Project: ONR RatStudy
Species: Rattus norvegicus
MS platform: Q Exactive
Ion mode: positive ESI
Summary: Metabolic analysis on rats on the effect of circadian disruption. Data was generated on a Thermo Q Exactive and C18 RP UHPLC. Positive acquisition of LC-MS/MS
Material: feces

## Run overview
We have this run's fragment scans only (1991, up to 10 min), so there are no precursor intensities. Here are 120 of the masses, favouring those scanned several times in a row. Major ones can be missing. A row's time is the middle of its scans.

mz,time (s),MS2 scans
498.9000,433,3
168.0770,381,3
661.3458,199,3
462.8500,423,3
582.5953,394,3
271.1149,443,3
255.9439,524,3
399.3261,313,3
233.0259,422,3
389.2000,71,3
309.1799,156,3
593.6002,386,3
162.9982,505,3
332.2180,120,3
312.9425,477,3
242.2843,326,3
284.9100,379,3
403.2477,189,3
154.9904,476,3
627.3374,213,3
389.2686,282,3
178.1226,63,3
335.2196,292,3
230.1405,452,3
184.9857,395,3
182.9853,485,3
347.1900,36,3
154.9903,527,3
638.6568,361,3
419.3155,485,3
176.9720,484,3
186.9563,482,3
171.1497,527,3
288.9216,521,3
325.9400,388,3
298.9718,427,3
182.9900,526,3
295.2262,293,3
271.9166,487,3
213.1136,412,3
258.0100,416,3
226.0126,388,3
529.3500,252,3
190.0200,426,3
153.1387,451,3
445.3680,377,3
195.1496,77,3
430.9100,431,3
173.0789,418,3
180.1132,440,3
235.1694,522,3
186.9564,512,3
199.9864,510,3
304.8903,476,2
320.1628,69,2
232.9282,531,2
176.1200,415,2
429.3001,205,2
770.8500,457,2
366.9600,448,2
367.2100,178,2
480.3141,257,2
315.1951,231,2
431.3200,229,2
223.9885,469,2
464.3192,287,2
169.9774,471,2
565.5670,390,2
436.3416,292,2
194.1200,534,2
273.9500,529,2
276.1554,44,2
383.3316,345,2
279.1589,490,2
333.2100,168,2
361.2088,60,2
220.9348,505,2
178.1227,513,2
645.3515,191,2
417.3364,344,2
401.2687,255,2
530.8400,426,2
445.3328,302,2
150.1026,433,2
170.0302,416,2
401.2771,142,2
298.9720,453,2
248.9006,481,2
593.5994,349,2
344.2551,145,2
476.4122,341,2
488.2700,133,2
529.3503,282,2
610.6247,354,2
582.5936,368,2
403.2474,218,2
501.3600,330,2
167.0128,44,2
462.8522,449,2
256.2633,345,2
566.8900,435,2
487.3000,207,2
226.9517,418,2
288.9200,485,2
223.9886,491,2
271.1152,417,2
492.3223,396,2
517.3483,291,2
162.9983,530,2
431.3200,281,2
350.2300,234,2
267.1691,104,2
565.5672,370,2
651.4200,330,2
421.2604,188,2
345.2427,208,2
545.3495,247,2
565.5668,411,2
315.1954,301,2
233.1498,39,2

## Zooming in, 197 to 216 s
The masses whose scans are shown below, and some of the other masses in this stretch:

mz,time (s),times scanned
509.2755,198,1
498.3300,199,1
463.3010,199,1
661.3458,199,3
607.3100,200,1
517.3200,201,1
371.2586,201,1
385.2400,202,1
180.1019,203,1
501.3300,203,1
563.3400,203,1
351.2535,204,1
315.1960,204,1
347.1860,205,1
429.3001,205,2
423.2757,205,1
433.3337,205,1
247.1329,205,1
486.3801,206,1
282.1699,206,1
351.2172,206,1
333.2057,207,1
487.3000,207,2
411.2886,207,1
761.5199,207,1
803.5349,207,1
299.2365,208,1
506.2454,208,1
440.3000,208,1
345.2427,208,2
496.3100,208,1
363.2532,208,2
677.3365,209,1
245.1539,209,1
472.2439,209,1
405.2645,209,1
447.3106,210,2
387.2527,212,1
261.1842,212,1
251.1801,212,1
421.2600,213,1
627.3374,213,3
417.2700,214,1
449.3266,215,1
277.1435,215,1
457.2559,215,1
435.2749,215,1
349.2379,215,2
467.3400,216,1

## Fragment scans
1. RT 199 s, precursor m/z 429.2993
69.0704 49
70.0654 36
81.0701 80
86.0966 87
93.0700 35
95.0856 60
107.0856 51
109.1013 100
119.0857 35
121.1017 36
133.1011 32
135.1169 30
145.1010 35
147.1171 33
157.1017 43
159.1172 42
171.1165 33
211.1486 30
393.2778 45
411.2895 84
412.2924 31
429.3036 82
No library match. No formula scored well. Precursor loses H2O to 411.2895, 2 H2O to 393.2778. Small ions: 171.1165 C13H15+, 159.1172 C12H15+, 157.1017 C12H13+, 147.1171 C11H15+, 145.1010 C11H13+, 135.1169 C10H15+, 133.1011 C10H13+, 121.1017 C9H13+, 119.0857 C9H11+, 109.1013 C8H13+, 107.0856 C8H11+, 95.0856 C7H11+, 93.0700 C7H9+, 86.0966 C5H12N+, 81.0701 C6H9+, 70.0654 C4H8N+, 69.0704 C5H9+.

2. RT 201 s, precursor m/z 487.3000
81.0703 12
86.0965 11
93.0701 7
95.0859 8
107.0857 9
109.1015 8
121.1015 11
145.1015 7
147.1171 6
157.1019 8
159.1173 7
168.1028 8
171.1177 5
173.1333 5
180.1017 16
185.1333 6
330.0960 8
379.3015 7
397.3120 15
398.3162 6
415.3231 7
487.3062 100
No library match. Formula candidates: C28H43N2O3S+, score 0.10. Small ions: 173.1333 C13H17+, 171.1177 C13H15+, 159.1173 C12H15+, 157.1019 C12H13+, 147.1171 C11H15+, 145.1015 C11H13+, 121.1015 C9H13+, 109.1015 C8H13+, 107.0857 C8H11+, 95.0859 C7H11+, 93.0701 C7H9+, 86.0965 C5H12N+, 81.0703 C6H9+.

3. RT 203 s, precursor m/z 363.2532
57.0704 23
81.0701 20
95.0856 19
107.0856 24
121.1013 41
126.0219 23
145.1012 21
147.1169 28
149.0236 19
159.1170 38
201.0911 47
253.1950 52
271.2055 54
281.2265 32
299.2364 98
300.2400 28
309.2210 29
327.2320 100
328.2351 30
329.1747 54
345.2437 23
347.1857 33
C22H35O4+; most likely C22H34O4 as [M+H]+. No structure assigned. Class: Steroids and steroid derivatives.
Fragment ions:
57.0704 C4H9+
81.0701 C6H9+
95.0856 C7H11+
107.0856 C8H11+
121.1013 C9H13+
145.1012 C11H13+
147.1169 C11H15+
149.0236 C8H5O3+
159.1170 C12H15+
253.1950 C19H25+
271.2055 C19H27O+ loss of C3H8O3
281.2265 C21H29+
299.2364 C21H31O+ loss of CH2O2 + H2O
309.2210 C22H29O+ loss of 3 H2O
327.2320 C22H31O2+ loss of 2 H2O
345.2437 C22H33O3+ loss of H2O
Candidates for C22H34O4 [M+H]+, with the chance of each:
CC(C(=O)O)C1CCC2C3CCC4CC(O)CCC4(C)C3C(=O)CC12C, p=0.20
CC1CCC2C3CCC(C(C)C(=O)O)C3(C)CC(=O)C23CCCC(C1)O3, p=0.07
CC1C(=O)OC2CC3C4CCC5CC(O)C(O)CC5(C)C4CCC3(C)C21, p=0.06
not listed, p=0.67

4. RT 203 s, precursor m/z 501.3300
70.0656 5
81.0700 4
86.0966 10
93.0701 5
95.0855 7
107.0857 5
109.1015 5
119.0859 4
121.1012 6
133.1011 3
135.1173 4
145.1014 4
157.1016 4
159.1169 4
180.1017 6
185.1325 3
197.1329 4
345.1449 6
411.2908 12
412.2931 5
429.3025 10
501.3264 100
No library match. No formula scored well. Small ions: 159.1169 C12H15+, 157.1016 C12H13+, 145.1014 C11H13+, 135.1173 C10H15+, 133.1011 C10H13+, 121.1012 C9H13+, 119.0859 C9H11+, 109.1015 C8H13+, 107.0857 C8H11+, 95.0855 C7H11+, 93.0701 C7H9+, 86.0966 C5H12N+, 81.0700 C6H9+, 70.0656 C4H8N+.

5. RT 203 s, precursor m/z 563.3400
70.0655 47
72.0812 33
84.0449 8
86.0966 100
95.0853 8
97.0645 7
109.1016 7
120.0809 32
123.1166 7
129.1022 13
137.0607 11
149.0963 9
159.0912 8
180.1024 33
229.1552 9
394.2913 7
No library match. Formula candidates: C24H47N6O9+, score 0.12. Small ions: 159.0912 C10H11N2+, 137.0607 C8H9O2+, 123.1166 C9H15+, 120.0809 C8H10N+, 109.1016 C8H13+, 95.0853 C7H11+, 86.0966 C5H12N+, 84.0449 C4H6NO+, 72.0812 C4H10N+, 70.0655 C4H8N+.

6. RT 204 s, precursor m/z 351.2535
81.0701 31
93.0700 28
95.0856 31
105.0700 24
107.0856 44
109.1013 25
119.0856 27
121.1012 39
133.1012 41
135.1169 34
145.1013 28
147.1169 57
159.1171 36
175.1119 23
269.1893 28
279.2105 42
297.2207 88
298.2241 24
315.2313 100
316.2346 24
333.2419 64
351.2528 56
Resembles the [M+H-H2O]+ spectrum of aphidicolin (CC1(CO)C(O)CCC2(C)C1CCC1CC3CC12CCC3(O)CO, m/z 321.2424); the precursor differs by +CH2O. Ion formula C21H35O4+. Treat the relationship as a lead only.
Fragment ions:
81.0701 C6H9+
93.0700 C7H9+
95.0856 C7H11+
105.0700 C8H9+
107.0856 C8H11+
109.1013 C8H13+
119.0856 C9H11+
121.1012 C9H13+
133.1012 C10H13+
135.1169 C10H15+
145.1013 C11H13+
147.1169 C11H15+
159.1171 C12H15+ loss of C9H20O4
175.1119 C12H15O+ loss of C9H20O3
269.1893 C19H25O+
297.2207 C21H29O+ loss of 3 H2O
315.2313 C21H31O2+ loss of 2 H2O
333.2419 C21H33O3+ loss of H2O
351.2528 precursor

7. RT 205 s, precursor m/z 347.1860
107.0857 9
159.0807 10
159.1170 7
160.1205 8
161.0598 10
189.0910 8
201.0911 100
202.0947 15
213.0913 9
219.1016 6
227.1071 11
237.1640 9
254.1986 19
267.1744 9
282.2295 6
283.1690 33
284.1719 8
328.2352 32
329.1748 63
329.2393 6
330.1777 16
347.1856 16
C20H27O5+; most likely C20H26O5 as [M+H]+. No structure assigned. Class: Prenol lipids.
Fragment ions:
107.0857 C8H11+
159.0807 C11H11O+ loss of C9H16O4
159.1170 C12H15+ loss of C8H12O5
161.0598 C10H9O2+ loss of C10H18O3
189.0910 C12H13O2+ loss of C8H14O3
201.0911 C13H13O2+ loss of C7H14O3
213.0913 C14H13O2+ loss of C6H14O3
219.1016 C13H15O3+ loss of C7H12O2
227.1071 C15H15O2+ loss of C5H12O3
237.1640 C18H21+ loss of C2H6O5
267.1744 C19H23O+ loss of CH4O4
283.1690 C19H23O2+ loss of CH2O2 + H2O
329.1748 C20H25O4+ loss of H2O
347.1856 precursor
Candidates for C20H26O5 [M+H]+, with the chance of each:
CC(O)(CO)c1ccc2c(c1)C(=O)CC1C(C)(C(=O)O)CCCC21C, p=0.44
not listed, p=0.56

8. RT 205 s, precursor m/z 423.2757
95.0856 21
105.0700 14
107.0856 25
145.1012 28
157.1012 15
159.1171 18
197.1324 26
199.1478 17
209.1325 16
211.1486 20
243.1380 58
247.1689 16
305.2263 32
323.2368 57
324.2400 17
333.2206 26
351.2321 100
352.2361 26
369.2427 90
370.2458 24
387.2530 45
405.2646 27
C24H39O6+; most likely C24H38O6 as [M+H]+. No structure assigned. Class: Steroids and steroid derivatives.
Fragment ions:
95.0856 C7H11+
105.0700 C8H9+
107.0856 C8H11+
145.1012 C11H13+
157.1012 C12H13+
159.1171 C12H15+
197.1324 C15H17+
199.1478 C15H19+
209.1325 C16H17+
211.1486 C16H19+
247.1689 C16H23O2+ loss of C8H16O4
305.2263 C23H29+
323.2368 C23H31O+
333.2206 C24H29O+
351.2321 C24H31O2+
369.2427 C24H33O3+ loss of 3 H2O
387.2530 C24H35O4+ loss of 2 H2O
405.2646 C24H37O5+ loss of H2O
Candidates for C24H38O6 [M+H]+, with the chance of each:
CC(CCC(=O)O)C1CCC2C3C(=O)C(O)C4CC(O)CCC4(C)C3CC(O)C12C, p=0.09
CC(CCC(=O)O)C1CCC2C3C(O)CC4CC(O)CCC4(C)C3C(=O)C(O)C12C, p=0.08
not listed, p=0.83

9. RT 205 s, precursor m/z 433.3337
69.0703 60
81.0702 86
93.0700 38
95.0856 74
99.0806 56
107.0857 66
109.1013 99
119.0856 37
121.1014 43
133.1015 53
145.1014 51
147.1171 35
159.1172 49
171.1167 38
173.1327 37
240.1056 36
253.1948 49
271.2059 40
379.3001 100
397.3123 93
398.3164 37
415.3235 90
The ion is C27H45O4+. Class: Steroids and steroid derivatives.
Fragment ions:
69.0703 C5H9+
81.0702 C6H9+
93.0700 C7H9+
95.0856 C7H11+
99.0806 C6H11O+
107.0857 C8H11+
109.1013 C8H13+
119.0856 C9H11+
121.1014 C9H13+
133.1015 C10H13+
145.1014 C11H13+
147.1171 C11H15+
159.1172 C12H15+
171.1167 C13H15+
173.1327 C13H17+
271.2059 C19H27O+ loss of C8H18O3
379.3001 C27H39O+ loss of 3 H2O
397.3123 C27H41O2+ loss of 2 H2O
415.3235 C27H43O3+ loss of H2O

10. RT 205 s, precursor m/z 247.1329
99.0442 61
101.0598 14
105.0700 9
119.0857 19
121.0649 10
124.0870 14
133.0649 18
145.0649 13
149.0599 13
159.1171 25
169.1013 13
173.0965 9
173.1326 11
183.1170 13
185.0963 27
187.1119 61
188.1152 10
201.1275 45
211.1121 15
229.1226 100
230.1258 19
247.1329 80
The ion is C15H19O3+.
Fragment ions:
99.0442 C5H7O2+ loss of C10H12O
101.0598 C5H9O2+ loss of C10H10O
105.0700 C8H9+ loss of C7H10O3
119.0857 C9H11+ loss of C6H8O3
121.0649 C8H9O+ loss of C7H10O2
133.0649 C9H9O+ loss of C6H10O2
145.0649 C10H9O+ loss of C5H10O2
149.0599 C9H9O2+ loss of C6H10O
159.1171 C12H15+ loss of C3H4O3
169.1013 C13H13+ loss of C2H6O3
173.0965 C12H13O+ loss of C3H6O2
173.1326 C13H17+ loss of C2H2O3
183.1170 C14H15+ loss of CH2O2 + H2O
185.0963 C13H13O+ loss of C2H6O2
187.1119 C13H15O+ loss of C2H4O2
201.1275 C14H17O+ loss of CH2O2
211.1121 C15H15O+ loss of 2 H2O
229.1226 C15H17O2+ loss of H2O
247.1329 precursor

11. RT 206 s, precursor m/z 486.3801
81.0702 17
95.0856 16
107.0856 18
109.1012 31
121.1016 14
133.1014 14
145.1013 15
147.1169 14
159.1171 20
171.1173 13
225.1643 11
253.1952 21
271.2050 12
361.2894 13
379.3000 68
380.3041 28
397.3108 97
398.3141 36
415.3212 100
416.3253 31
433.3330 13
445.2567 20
C27H52NO6+; most likely C27H48O6 as [M+NH4]+. No structure assigned. Class: Steroids and steroid derivatives.
Fragment ions:
81.0702 C6H9+
95.0856 C7H11+
107.0856 C8H11+
109.1012 C8H13+
121.1016 C9H13+
133.1014 C10H13+
145.1013 C11H13+
147.1169 C11H15+
159.1171 C12H15+
171.1173 C13H15+
225.1643 C17H21+
253.1952 C19H25+
397.3108 C27H41O2+
415.3212 C27H43O3+
433.3330 C27H45O4+ loss of 2 H2O + NH3

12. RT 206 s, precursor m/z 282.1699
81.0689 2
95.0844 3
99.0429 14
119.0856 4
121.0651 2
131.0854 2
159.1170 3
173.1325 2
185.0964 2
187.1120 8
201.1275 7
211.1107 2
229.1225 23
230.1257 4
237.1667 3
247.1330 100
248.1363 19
C15H24NO4+; most likely C15H20O4 as [M+NH4]+. No structure assigned.
Fragment ions:
187.1120 C13H15O+
201.1275 C14H17O+
229.1225 C15H17O2+ loss of 2 H2O + NH3
247.1330 C15H19O3+ loss of H2O + NH3

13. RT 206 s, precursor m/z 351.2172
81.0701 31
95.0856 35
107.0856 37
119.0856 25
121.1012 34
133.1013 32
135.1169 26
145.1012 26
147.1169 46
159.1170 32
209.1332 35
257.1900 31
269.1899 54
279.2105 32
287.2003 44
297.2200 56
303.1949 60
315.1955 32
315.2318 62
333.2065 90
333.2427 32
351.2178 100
C20H31O5+; most likely C20H30O5 as [M+H]+. No structure assigned.
Fragment ions:
81.0701 C6H9+
95.0856 C7H11+
107.0856 C8H11+
119.0856 C9H11+
121.1012 C9H13+
133.1013 C10H13+
135.1169 C10H15+
145.1012 C11H13+
147.1169 C11H15+
159.1170 C12H15+ loss of C8H16O5
257.1900 C18H25O+ loss of C2H6O4
269.1899 C19H25O+
287.2003 C19H27O2+ loss of CH2O2 + H2O
303.1949 C19H27O3+ loss of CH4O2
315.1955 C20H27O3+ loss of 2 H2O
333.2065 C20H29O4+ loss of H2O
351.2178 precursor

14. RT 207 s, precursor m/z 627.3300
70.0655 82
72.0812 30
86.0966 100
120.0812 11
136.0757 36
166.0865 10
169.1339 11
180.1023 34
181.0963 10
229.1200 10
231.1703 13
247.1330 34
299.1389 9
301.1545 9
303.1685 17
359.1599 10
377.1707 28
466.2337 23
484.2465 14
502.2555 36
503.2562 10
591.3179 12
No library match. No formula scored well. Small ions: 120.0812 C8H10N+, 86.0966 C5H12N+, 72.0812 C4H10N+, 70.0655 C4H8N+.

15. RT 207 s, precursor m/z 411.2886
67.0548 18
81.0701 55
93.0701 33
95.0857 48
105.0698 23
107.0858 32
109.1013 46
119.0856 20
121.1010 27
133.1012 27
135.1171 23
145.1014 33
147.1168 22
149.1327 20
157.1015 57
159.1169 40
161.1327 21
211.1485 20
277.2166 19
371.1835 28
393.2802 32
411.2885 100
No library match. No formula scored well. Small ions: 161.1327 C12H17+, 159.1169 C12H15+, 157.1015 C12H13+, 149.1327 C11H17+, 147.1168 C11H15+, 145.1014 C11H13+, 135.1171 C10H15+, 133.1012 C10H13+, 121.1010 C9H13+, 119.0856 C9H11+, 109.1013 C8H13+, 107.0858 C8H11+, 105.0698 C8H9+, 95.0857 C7H11+, 93.0701 C7H9+, 81.0701 C6H9+, 67.0548 C5H7+.

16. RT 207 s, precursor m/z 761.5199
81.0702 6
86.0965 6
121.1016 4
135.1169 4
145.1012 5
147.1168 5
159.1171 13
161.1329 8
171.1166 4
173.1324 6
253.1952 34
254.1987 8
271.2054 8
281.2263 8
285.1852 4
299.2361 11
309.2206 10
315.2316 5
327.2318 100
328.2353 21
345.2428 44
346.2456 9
Ion formula probably C44H73O10+.
Fragment ions:
81.0702 C6H9+
135.1169 C10H15+
145.1012 C11H13+
147.1168 C11H15+
159.1171 C12H15+
161.1329 C12H17+
173.1324 C13H17+
253.1952 C19H25+
271.2054 C19H27O+
281.2263 C21H29+
299.2361 C21H31O+
309.2206 C22H29O+
315.2316 C21H31O2+
327.2318 C22H31O2+
345.2428 C22H33O3+

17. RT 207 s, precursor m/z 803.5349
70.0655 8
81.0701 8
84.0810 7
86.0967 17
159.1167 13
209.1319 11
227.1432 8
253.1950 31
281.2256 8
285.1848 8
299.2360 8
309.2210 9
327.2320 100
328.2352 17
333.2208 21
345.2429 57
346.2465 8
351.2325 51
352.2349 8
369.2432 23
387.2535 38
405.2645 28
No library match. No formula scored well. Small ions: 159.1167 C12H15+, 86.0967 C5H12N+, 84.0810 C5H10N+, 81.0701 C6H9+, 70.0655 C4H8N+.

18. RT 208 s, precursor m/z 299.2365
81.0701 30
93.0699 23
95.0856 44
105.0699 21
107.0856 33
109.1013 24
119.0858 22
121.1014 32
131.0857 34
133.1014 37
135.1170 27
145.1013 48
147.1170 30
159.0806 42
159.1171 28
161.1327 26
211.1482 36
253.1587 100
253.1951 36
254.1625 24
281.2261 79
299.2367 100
The ion is C21H31O+.
Fragment ions:
81.0701 C6H9+
93.0699 C7H9+
95.0856 C7H11+
105.0699 C8H9+ loss of C13H22O
107.0856 C8H11+ loss of C13H20O
109.1013 C8H13+ loss of C13H18O
119.0858 C9H11+ loss of C12H20O
121.1014 C9H13+ loss of C12H18O
131.0857 C10H11+ loss of C11H20O
133.1014 C10H13+ loss of C11H18O
135.1170 C10H15+ loss of C11H16O
145.1013 C11H13+ loss of C10H18O
147.1170 C11H15+ loss of C10H16O
159.0806 C11H11O+ loss of C10H20
159.1171 C12H15+ loss of C9H16O
161.1327 C12H17+ loss of C9H14O
211.1482 C16H19+ loss of C5H12O
253.1951 C19H25+ loss of C2H6O
281.2261 C21H29+ loss of H2O
299.2367 precursor
Candidates for C21H32O2 [M+H-H2O]+, with the chance of each:
5beta-pregnan-3,20-dione, CC(=O)C1CCC2C3CCC4CC(=O)CCC4(C)C3CCC12C, p=0.29
C=C1CCC2C3CCC4CC(C)(O)CCC4(C=O)C3CCC12C, p=0.04
not listed, p=0.67

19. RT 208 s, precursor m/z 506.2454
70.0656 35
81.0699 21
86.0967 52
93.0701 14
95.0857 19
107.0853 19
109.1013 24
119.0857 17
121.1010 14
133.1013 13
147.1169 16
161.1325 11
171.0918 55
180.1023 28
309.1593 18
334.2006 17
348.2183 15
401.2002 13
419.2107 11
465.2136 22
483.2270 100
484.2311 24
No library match. No formula scored well. Small ions: 171.0918 C11H11N2+, 161.1325 C12H17+, 147.1169 C11H15+, 133.1013 C10H13+, 121.1010 C9H13+, 119.0857 C9H11+, 109.1013 C8H13+, 107.0853 C8H11+, 95.0857 C7H11+, 93.0701 C7H9+, 86.0967 C5H12N+, 81.0699 C6H9+, 70.0656 C4H8N+.

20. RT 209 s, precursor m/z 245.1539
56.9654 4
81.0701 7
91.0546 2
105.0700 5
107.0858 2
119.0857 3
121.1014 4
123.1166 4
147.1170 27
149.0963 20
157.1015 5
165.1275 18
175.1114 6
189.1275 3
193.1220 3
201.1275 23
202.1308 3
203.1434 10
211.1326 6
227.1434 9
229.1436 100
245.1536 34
The ion is C16H21O2+.

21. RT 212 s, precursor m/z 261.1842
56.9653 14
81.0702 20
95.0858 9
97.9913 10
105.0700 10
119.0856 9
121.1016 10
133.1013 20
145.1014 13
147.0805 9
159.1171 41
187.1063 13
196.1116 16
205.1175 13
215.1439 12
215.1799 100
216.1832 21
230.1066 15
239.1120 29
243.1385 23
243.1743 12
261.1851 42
C17H25O2+; most likely C17H24O2 as [M+H]+. No structure assigned.
Fragment ions:
81.0702 C6H9+ loss of C11H16O2
95.0858 C7H11+ loss of C10H14O2
105.0700 C8H9+ loss of C9H16O2
119.0856 C9H11+ loss of C8H14O2
121.1016 C9H13+ loss of C8H12O2
133.1013 C10H13+ loss of C7H12O2
145.1014 C11H13+ loss of C6H12O2
147.0805 C10H11O+ loss of C7H14O
159.1171 C12H15+ loss of C5H10O2
215.1439 C15H19O+ loss of C2H6O
215.1799 C16H23+ loss of CH2O2
243.1743 C17H23O+ loss of H2O
261.1851 precursor

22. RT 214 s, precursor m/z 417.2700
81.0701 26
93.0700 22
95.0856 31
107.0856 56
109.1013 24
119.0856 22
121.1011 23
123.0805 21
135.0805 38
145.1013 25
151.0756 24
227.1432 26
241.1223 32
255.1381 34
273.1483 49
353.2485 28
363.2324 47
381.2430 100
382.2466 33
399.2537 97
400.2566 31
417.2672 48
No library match. No formula scored well. Small ions: 145.1013 C11H13+, 121.1011 C9H13+, 119.0856 C9H11+, 109.1013 C8H13+, 107.0856 C8H11+, 95.0856 C7H11+, 93.0700 C7H9+, 81.0701 C6H9+.

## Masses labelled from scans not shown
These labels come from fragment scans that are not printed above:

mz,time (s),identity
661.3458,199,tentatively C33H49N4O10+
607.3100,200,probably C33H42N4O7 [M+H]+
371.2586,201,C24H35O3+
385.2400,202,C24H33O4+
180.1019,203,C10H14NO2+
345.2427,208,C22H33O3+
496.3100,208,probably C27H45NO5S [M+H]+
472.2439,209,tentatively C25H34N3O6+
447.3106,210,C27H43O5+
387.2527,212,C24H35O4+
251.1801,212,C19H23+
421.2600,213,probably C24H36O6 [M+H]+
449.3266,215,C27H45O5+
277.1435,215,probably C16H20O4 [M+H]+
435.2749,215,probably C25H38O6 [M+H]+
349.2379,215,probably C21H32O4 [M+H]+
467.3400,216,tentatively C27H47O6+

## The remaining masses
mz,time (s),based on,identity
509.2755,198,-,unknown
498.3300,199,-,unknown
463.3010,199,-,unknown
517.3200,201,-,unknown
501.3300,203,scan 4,unknown
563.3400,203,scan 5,unknown
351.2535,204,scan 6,C21H35O4+
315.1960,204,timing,probably [M+H-2H2O]+ of the molecule that gives 351.2172 (C20H30O5)
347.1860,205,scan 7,probably C20H26O5 [M+H]+
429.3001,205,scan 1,unknown
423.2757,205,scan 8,probably C24H38O6 [M+H]+
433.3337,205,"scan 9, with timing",probably [M+H-2H2O]+ of the molecule that gives 486.3801 (C27H48O6)
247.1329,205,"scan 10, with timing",probably [M+H-H2O]+ of the molecule that gives 282.1699 (C15H20O4)
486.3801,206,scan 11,probably C27H48O6 [M+NH4]+
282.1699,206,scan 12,probably C15H20O4 [M+NH4]+
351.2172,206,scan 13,probably C20H30O5 [M+H]+
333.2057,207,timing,probably [M+H-H2O]+ of the molecule that gives 351.2172 (C20H30O5)
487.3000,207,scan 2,unknown
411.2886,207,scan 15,unknown
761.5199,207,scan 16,tentatively C44H73O10+
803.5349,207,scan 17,unknown
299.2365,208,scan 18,C21H31O+
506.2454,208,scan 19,unknown
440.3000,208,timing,probably [M+NH4]+ of the molecule that gives 423.2757 (C24H38O6)
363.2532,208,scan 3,probably C22H34O4 [M+H]+
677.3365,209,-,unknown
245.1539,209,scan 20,probably C16H21O2+
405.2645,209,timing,probably [M+H-H2O]+ of the molecule that gives 423.2757 (C24H38O6)
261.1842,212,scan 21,probably C17H24O2 [M+H]+
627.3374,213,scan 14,unknown
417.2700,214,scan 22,unknown
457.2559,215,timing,probably [M+Na]+ of the molecule that gives 435.2749 (C25H38O6)

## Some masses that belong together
- At 205 s, 3 masses probably come from one molecule, C24H38O6: 423.2757 [M+H]+, 440.3000 [M+NH4]+ and 405.2645 [M+H-H2O]+.
- At 206 s, 2 masses probably come from one molecule, C27H48O6: 486.3801 [M+NH4]+ and 433.3337 [M+H-2H2O]+.
- At 206 s, 2 masses probably come from one molecule, C15H20O4: 282.1699 [M+NH4]+ and 247.1329 [M+H-H2O]+.
- At 206 s, 3 masses probably come from one molecule, C20H30O5: 351.2172 [M+H]+, 333.2057 [M+H-H2O]+ and 315.1960 [M+H-2H2O]+.
- At 215 s, 2 masses probably come from one molecule, C25H38O6: 435.2749 [M+H]+ and 457.2559 [M+Na]+.